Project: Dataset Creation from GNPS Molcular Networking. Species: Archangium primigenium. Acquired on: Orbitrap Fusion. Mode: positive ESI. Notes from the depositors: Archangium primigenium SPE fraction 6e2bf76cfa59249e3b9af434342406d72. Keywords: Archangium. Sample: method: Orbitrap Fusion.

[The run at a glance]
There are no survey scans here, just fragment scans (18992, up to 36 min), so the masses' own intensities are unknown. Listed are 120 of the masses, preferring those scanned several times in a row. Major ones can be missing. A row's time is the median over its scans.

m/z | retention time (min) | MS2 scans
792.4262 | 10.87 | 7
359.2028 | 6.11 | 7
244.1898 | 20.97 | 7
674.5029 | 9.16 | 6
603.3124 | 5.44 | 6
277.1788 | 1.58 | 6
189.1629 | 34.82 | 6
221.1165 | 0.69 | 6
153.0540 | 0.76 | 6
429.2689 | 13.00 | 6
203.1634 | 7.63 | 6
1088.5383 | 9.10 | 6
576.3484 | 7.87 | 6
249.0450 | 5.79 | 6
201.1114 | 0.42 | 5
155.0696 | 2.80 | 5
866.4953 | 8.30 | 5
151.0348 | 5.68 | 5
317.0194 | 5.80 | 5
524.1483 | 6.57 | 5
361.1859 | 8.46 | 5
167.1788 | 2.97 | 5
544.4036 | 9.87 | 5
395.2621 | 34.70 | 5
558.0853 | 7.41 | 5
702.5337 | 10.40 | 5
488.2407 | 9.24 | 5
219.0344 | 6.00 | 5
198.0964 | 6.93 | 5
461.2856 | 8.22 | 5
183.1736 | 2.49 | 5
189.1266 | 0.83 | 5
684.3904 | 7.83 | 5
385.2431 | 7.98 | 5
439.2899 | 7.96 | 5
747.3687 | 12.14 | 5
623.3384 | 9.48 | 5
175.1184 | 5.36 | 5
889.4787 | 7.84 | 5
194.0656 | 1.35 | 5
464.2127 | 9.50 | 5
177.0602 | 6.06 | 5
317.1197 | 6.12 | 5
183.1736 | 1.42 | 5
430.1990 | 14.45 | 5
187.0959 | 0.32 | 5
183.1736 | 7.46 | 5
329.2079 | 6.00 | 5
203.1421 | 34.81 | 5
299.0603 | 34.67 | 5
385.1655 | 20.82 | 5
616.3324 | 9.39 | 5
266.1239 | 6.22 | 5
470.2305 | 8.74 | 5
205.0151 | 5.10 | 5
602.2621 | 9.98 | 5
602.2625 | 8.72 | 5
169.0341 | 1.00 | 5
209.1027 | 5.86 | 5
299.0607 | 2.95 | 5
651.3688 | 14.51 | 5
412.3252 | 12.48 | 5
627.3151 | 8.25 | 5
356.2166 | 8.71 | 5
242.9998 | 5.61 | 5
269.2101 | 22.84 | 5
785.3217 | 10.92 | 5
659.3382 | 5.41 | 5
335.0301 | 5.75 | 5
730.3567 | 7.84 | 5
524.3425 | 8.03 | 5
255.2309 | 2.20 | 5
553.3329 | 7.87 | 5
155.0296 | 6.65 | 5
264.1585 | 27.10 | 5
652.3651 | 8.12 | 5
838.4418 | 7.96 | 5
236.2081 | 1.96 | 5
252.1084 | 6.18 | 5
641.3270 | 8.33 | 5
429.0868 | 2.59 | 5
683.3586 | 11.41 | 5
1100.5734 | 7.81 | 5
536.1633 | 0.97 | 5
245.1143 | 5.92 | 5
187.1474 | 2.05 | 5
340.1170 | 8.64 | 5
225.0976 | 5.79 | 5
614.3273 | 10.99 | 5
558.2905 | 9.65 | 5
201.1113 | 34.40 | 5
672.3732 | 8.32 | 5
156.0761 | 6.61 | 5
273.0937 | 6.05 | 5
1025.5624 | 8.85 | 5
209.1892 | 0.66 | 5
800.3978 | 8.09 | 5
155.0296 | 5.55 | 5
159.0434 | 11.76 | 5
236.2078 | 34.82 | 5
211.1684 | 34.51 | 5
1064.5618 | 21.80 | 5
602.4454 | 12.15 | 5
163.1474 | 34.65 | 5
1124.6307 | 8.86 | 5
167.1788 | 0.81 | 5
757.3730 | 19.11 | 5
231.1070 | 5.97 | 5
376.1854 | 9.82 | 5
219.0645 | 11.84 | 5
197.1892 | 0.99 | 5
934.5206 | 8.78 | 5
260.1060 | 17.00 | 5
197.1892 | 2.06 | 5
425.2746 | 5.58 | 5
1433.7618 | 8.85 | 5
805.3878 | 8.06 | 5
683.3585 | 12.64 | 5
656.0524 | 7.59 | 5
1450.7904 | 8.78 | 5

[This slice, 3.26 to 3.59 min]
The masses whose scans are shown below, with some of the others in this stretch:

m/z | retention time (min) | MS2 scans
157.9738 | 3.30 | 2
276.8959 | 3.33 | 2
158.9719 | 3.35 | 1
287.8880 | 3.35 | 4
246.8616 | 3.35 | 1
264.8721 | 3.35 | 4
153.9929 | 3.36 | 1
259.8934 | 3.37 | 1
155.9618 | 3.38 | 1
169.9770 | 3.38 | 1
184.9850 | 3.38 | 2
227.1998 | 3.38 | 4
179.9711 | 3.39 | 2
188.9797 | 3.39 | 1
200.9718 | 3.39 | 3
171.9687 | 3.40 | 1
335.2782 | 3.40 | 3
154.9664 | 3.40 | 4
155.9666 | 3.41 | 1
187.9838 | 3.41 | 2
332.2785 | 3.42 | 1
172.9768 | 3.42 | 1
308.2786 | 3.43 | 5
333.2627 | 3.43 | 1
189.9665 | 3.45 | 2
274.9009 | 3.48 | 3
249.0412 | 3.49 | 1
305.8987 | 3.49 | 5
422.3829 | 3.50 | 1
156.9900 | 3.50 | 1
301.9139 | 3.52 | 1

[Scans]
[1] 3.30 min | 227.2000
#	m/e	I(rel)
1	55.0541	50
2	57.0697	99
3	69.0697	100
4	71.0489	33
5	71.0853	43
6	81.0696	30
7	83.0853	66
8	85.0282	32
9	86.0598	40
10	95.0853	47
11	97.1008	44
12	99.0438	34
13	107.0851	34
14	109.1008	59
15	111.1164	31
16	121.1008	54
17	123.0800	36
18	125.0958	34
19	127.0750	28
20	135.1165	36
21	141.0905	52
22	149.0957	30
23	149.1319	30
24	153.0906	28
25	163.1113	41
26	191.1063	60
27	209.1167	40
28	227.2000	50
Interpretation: Tentatively the lipid FA 14:1 (C14H26O2, [M+H]+).
Annotated peaks: 55.0541 = C4H7+; 57.0697 = C4H9+; 69.0697 = C5H9+; 71.0489 = C4H7O+; 71.0853 = C5H11+; 81.0696 = C6H9+; 83.0853 = C6H11+; 85.0282 = C4H5O2+; 95.0853 = C7H11+; 97.1008 = C7H13+; 99.0438 = C5H7O2+; 107.0851 = C8H11+; 109.1008 = C8H13+; 111.1164 = C8H15+; 121.1008 = C9H13+; 123.0800 = C8H11O+; 125.0958 = C8H13O+; 127.0750 = C7H11O2+; 141.0905 = C8H13O2+; 149.1319 = C11H17+; 227.2000 = C14H27O2+ (precursor)

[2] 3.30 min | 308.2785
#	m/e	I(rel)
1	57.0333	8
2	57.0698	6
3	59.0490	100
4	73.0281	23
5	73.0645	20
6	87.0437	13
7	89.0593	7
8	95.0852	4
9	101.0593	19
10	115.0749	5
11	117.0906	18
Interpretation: Best ion formula, uncertain: C16H38NO4+.
Annotated peaks: 57.0333 = C3H5O+; 57.0698 = C4H9+; 59.0490 = C3H7O+; 73.0281 = C3H5O2+; 73.0645 = C4H9O+; 87.0437 = C4H7O2+; 95.0852 = C7H11+; 101.0593 = C5H9O2+; 115.0749 = C6H11O2+; 117.0906 = C6H13O2+

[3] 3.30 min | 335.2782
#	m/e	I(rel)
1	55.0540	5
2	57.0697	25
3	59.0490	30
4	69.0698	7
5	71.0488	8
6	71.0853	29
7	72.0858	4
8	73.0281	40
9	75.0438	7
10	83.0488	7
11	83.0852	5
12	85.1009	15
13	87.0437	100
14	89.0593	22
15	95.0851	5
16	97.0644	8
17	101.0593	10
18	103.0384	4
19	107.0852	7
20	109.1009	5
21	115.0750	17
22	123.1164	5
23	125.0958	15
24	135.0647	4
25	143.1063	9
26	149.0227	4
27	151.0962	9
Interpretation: [M+H]+ of C18H38O5; a weak lead is 2-[2-[2-(2-decoxyethoxy)ethoxy]ethoxy]ethanol, CCCCCCCCCCOCCOCCOCCOCCO or something close to it. A better scan would help confirm this.
Annotated peaks: 55.0540 = C4H7+; 57.0697 = C4H9+; 59.0490 = C3H7O+; 69.0698 = C5H9+; 71.0488 = C4H7O+; 71.0853 = C5H11+; 73.0281 = C3H5O2+; 75.0438 = C3H7O2+; 83.0488 = C5H7O+; 83.0852 = C6H11+; 85.1009 = C6H13+; 87.0437 = C4H7O2+; 95.0851 = C7H11+; 97.0644 = C6H9O+; 101.0593 = C5H9O2+; 103.0384 = C4H7O3+; 107.0852 = C8H11+; 109.1009 = C8H13+; 115.0750 = C6H11O2+; 123.1164 = C9H15+; 125.0958 = C8H13O+; 135.0647 = C5H11O4+; 143.1063 = C8H15O2+; 151.0962 = C6H15O4+

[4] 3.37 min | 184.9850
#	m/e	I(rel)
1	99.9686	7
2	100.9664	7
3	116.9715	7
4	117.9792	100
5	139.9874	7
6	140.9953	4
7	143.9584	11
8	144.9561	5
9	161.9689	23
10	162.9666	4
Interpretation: Reads as inorganic or metal-containing ion.

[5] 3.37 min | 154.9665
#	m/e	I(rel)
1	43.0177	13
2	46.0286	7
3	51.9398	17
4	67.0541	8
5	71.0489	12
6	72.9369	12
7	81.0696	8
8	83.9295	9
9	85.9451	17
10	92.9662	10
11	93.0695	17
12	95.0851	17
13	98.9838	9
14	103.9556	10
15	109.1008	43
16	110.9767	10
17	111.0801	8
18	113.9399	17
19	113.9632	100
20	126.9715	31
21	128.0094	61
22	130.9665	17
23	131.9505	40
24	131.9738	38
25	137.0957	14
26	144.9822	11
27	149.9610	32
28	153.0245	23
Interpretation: Probably not a sample metabolite as such: chromium adduct ion, CrC3H5NO3+.

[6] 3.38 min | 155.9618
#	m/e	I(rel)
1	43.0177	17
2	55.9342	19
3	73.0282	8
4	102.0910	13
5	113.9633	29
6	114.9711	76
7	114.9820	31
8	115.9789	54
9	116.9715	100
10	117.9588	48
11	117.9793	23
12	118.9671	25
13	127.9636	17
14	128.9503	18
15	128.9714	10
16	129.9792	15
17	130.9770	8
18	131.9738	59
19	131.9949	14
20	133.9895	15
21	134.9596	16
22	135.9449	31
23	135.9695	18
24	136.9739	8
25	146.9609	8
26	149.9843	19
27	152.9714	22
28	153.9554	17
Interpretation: Reads as inorganic or metal-containing ion.

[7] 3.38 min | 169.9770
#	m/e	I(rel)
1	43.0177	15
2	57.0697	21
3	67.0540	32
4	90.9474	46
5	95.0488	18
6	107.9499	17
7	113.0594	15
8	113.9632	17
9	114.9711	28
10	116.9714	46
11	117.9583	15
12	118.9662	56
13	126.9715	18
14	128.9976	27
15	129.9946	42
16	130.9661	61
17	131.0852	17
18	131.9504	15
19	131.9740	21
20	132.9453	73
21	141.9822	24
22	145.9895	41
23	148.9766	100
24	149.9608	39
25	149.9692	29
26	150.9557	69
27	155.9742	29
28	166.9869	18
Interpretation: Reads as inorganic or metal-containing ion.

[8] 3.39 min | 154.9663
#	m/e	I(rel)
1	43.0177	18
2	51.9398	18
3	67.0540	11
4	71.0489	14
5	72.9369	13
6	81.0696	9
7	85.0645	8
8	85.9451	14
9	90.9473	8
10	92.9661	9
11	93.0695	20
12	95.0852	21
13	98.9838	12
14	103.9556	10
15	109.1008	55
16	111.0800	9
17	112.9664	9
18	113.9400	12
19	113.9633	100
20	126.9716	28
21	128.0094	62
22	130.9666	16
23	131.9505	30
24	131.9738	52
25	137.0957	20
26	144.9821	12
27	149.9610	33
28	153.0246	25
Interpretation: Probably not a sample metabolite as such: chromium adduct ion, CrC3H5NO3+.

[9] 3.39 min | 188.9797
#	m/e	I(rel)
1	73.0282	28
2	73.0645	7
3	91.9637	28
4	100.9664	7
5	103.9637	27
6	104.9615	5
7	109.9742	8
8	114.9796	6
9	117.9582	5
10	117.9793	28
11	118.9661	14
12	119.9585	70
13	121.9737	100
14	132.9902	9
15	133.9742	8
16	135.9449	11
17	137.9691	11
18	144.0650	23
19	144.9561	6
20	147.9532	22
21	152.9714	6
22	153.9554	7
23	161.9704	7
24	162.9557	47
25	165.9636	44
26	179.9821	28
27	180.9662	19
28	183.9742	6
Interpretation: Reads as inorganic or metal-containing ion.

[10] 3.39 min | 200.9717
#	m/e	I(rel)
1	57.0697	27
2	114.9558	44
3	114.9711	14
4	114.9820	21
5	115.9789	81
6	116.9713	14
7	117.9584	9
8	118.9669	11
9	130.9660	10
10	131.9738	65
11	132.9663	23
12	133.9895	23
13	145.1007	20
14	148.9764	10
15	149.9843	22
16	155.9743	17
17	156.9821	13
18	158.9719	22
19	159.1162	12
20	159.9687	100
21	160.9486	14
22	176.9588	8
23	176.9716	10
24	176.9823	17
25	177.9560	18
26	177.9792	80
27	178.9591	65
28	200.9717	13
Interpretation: Reads as inorganic or metal-containing ion.

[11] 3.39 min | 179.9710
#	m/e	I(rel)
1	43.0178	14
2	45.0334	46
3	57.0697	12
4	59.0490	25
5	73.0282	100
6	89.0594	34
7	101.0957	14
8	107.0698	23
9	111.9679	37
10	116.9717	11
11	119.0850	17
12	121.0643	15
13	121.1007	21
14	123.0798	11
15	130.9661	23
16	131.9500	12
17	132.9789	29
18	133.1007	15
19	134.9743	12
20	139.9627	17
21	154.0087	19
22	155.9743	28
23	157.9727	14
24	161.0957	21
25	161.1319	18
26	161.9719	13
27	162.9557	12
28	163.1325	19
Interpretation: Low-mass fragments fit 43.0178 C2H3O+. No formula scored well. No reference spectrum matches.

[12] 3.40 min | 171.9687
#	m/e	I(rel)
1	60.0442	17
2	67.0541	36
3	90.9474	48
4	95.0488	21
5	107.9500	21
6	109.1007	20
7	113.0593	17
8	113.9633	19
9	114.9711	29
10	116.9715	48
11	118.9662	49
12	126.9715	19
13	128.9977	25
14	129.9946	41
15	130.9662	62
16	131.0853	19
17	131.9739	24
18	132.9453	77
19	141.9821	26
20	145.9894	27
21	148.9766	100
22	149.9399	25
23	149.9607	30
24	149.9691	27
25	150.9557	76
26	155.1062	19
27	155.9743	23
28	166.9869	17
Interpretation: No formula scored well. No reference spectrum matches.

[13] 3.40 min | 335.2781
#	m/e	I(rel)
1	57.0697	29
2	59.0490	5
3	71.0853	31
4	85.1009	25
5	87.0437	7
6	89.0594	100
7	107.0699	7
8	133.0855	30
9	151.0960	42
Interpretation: [M+H]+ of C18H38O5; a weak lead is 2-[2-[2-(2-decoxyethoxy)ethoxy]ethoxy]ethanol, CCCCCCCCCCOCCOCCOCCOCCO or something close to it. Class: Organooxygen compounds.
Annotated peaks: 57.0697 = C4H9+; 59.0490 = C3H7O+; 71.0853 = C5H11+; 85.1009 = C6H13+; 87.0437 = C4H7O2+; 107.0699 = C4H11O3+; 151.0960 = C6H15O4+

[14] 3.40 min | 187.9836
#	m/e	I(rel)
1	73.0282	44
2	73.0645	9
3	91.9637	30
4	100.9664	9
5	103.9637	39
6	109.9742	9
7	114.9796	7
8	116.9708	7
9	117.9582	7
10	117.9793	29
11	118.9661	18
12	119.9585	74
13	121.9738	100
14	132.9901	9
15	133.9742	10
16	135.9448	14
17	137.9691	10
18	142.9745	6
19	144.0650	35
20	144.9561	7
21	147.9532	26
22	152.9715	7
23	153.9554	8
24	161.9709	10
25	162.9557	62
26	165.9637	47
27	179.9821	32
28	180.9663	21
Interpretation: Reads as inorganic or metal-containing ion.

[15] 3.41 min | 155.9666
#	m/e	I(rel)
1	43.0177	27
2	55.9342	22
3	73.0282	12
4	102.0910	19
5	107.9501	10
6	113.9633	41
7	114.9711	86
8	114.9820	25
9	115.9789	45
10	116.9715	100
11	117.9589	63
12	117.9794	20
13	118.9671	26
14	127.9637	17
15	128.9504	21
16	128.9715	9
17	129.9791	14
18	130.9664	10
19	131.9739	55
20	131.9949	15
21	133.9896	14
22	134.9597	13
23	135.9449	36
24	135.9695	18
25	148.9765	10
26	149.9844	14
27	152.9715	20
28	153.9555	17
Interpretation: Reads as inorganic or metal-containing ion.

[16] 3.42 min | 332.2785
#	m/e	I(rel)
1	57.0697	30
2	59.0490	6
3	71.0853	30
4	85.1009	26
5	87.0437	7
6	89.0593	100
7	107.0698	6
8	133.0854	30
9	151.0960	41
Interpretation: Best ion formula, uncertain: C18H38NO4+. Another ion of the same compound would help confirm this.
Annotated peaks: 57.0697 = C4H9+; 59.0490 = C3H7O+; 71.0853 = C5H11+; 85.1009 = C6H13+; 87.0437 = C4H7O2+; 107.0698 = C4H11O3+; 151.0960 = C6H15O4+

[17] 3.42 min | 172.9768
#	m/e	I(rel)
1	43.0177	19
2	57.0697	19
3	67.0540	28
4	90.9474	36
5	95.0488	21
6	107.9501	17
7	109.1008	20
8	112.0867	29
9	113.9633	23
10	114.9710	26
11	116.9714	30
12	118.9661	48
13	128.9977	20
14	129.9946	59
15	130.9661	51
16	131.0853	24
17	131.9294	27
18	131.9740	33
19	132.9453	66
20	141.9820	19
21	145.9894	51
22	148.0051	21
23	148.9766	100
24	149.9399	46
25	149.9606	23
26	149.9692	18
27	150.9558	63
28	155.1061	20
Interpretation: Probably not a sample metabolite as such: iron adduct ion, FeC5H6N2Na+.

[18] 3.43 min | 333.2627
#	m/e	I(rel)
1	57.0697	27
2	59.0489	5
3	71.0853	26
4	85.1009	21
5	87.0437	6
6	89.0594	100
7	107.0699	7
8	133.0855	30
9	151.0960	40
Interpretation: The ion is C18H37O5+.
Annotated peaks: 57.0697 = C4H9+; 59.0489 = C3H7O+; 71.0853 = C5H11+; 85.1009 = C6H13+; 87.0437 = C4H7O2+; 107.0699 = C4H11O3+; 151.0960 = C6H15O4+
Ranked candidates: 2-[2-[2-[2-[(E)-dec-1-enoxy]ethoxy]ethoxy]ethoxy]ethanol, CCCCCCCCC=COCCOCCOCCOCCO as [M+H]+ (0.17); 3,6,9,12,15-Pentaoxatricosan-1-ol, CCCCCCCCOCCOCCOCCOCCOCCO as [M+H-H2O]+ (0.13); something else (0.70)

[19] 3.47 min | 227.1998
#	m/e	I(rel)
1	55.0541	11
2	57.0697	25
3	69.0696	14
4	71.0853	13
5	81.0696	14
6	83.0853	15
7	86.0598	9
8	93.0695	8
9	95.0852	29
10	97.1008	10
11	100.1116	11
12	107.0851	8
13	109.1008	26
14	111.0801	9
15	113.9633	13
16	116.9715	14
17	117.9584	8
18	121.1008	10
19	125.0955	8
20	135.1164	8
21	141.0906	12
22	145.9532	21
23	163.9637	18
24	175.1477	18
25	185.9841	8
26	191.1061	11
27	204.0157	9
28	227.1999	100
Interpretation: The ion is C14H27O2+. May be an in-source fragment.
Annotated peaks: 55.0541 = C4H7+; 57.0697 = C4H9+; 69.0696 = C5H9+; 71.0853 = C5H11+; 81.0696 = C6H9+; 83.0853 = C6H11+; 93.0695 = C7H9+; 95.0852 = C7H11+; 97.1008 = C7H13+; 107.0851 = C8H11+; 109.1008 = C8H13+; 111.0801 = C7H11O+; 121.1008 = C9H13+; 125.0955 = C8H13O+; 141.0906 = C8H13O2+; 175.1477 = C13H19+; 227.1999 = C14H27O2+ (precursor)

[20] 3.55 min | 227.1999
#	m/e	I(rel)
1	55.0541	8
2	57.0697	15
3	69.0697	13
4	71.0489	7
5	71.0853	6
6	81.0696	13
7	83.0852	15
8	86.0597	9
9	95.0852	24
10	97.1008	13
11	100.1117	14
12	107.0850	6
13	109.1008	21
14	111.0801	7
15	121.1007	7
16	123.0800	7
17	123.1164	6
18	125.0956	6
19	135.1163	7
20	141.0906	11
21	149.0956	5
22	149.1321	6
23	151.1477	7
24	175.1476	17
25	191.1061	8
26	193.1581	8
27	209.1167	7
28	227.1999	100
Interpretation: The ion is C14H27O2+. May be an in-source fragment.
Annotated peaks: 55.0541 = C4H7+; 57.0697 = C4H9+; 69.0697 = C5H9+; 71.0489 = C4H7O+; 71.0853 = C5H11+; 81.0696 = C6H9+; 83.0852 = C6H11+; 95.0852 = C7H11+; 97.1008 = C7H13+; 107.0850 = C8H11+; 109.1008 = C8H13+; 111.0801 = C7H11O+; 121.1007 = C9H13+; 123.0800 = C8H11O+; 123.1164 = C9H15+; 125.0956 = C8H13O+; 141.0906 = C8H13O2+; 149.1321 = C11H17+; 151.1477 = C11H19+; 175.1476 = C13H19+; 193.1581 = C13H21O+; 227.1999 = C14H27O2+ (precursor)

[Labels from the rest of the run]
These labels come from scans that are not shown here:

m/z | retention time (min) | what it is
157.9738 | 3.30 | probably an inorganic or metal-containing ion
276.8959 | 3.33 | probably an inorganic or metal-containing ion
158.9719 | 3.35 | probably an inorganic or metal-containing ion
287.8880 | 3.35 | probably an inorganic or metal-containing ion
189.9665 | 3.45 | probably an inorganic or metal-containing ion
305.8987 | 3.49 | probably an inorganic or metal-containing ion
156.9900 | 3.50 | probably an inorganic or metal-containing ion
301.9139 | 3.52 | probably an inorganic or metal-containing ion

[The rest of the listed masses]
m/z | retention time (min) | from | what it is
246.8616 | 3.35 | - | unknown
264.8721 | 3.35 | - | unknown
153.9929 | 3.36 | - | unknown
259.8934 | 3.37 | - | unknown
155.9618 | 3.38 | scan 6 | probably an inorganic or metal-containing ion
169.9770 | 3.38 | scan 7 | probably an inorganic or metal-containing ion
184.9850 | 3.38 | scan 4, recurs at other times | probably an inorganic or metal-containing ion (perhaps background, or a peak's tail)
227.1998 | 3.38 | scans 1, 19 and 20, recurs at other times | tentatively FA 14:1, C14H26O2 [M+H]+ (perhaps background, or a peak's tail)
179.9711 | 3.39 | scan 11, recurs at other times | unknown (perhaps background, or a peak's tail)
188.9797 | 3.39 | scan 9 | probably an inorganic or metal-containing ion
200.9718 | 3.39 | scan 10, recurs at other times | probably an inorganic or metal-containing ion (perhaps background, or a peak's tail)
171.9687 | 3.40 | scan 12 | unknown
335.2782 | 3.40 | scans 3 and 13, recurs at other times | tentatively 2-[2-[2-(2-decoxyethoxy)ethoxy]ethoxy]ethanol or an isomer, C18H38O5 [M+H]+, usually a lab contaminant (perhaps background, or a peak's tail)
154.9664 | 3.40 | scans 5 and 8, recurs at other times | probably a chromium adduct ion (perhaps background, or a peak's tail)
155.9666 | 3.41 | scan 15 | probably an inorganic or metal-containing ion
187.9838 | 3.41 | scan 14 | probably an inorganic or metal-containing ion
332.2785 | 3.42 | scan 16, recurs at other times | tentatively C18H38NO4+ (perhaps background, or a peak's tail)
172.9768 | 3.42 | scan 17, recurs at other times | probably an iron adduct ion (perhaps background, or a peak's tail)
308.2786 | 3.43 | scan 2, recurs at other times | tentatively C16H38NO4+ (perhaps background, or a peak's tail)
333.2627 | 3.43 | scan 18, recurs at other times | C18H37O5+ (perhaps background, or a peak's tail)
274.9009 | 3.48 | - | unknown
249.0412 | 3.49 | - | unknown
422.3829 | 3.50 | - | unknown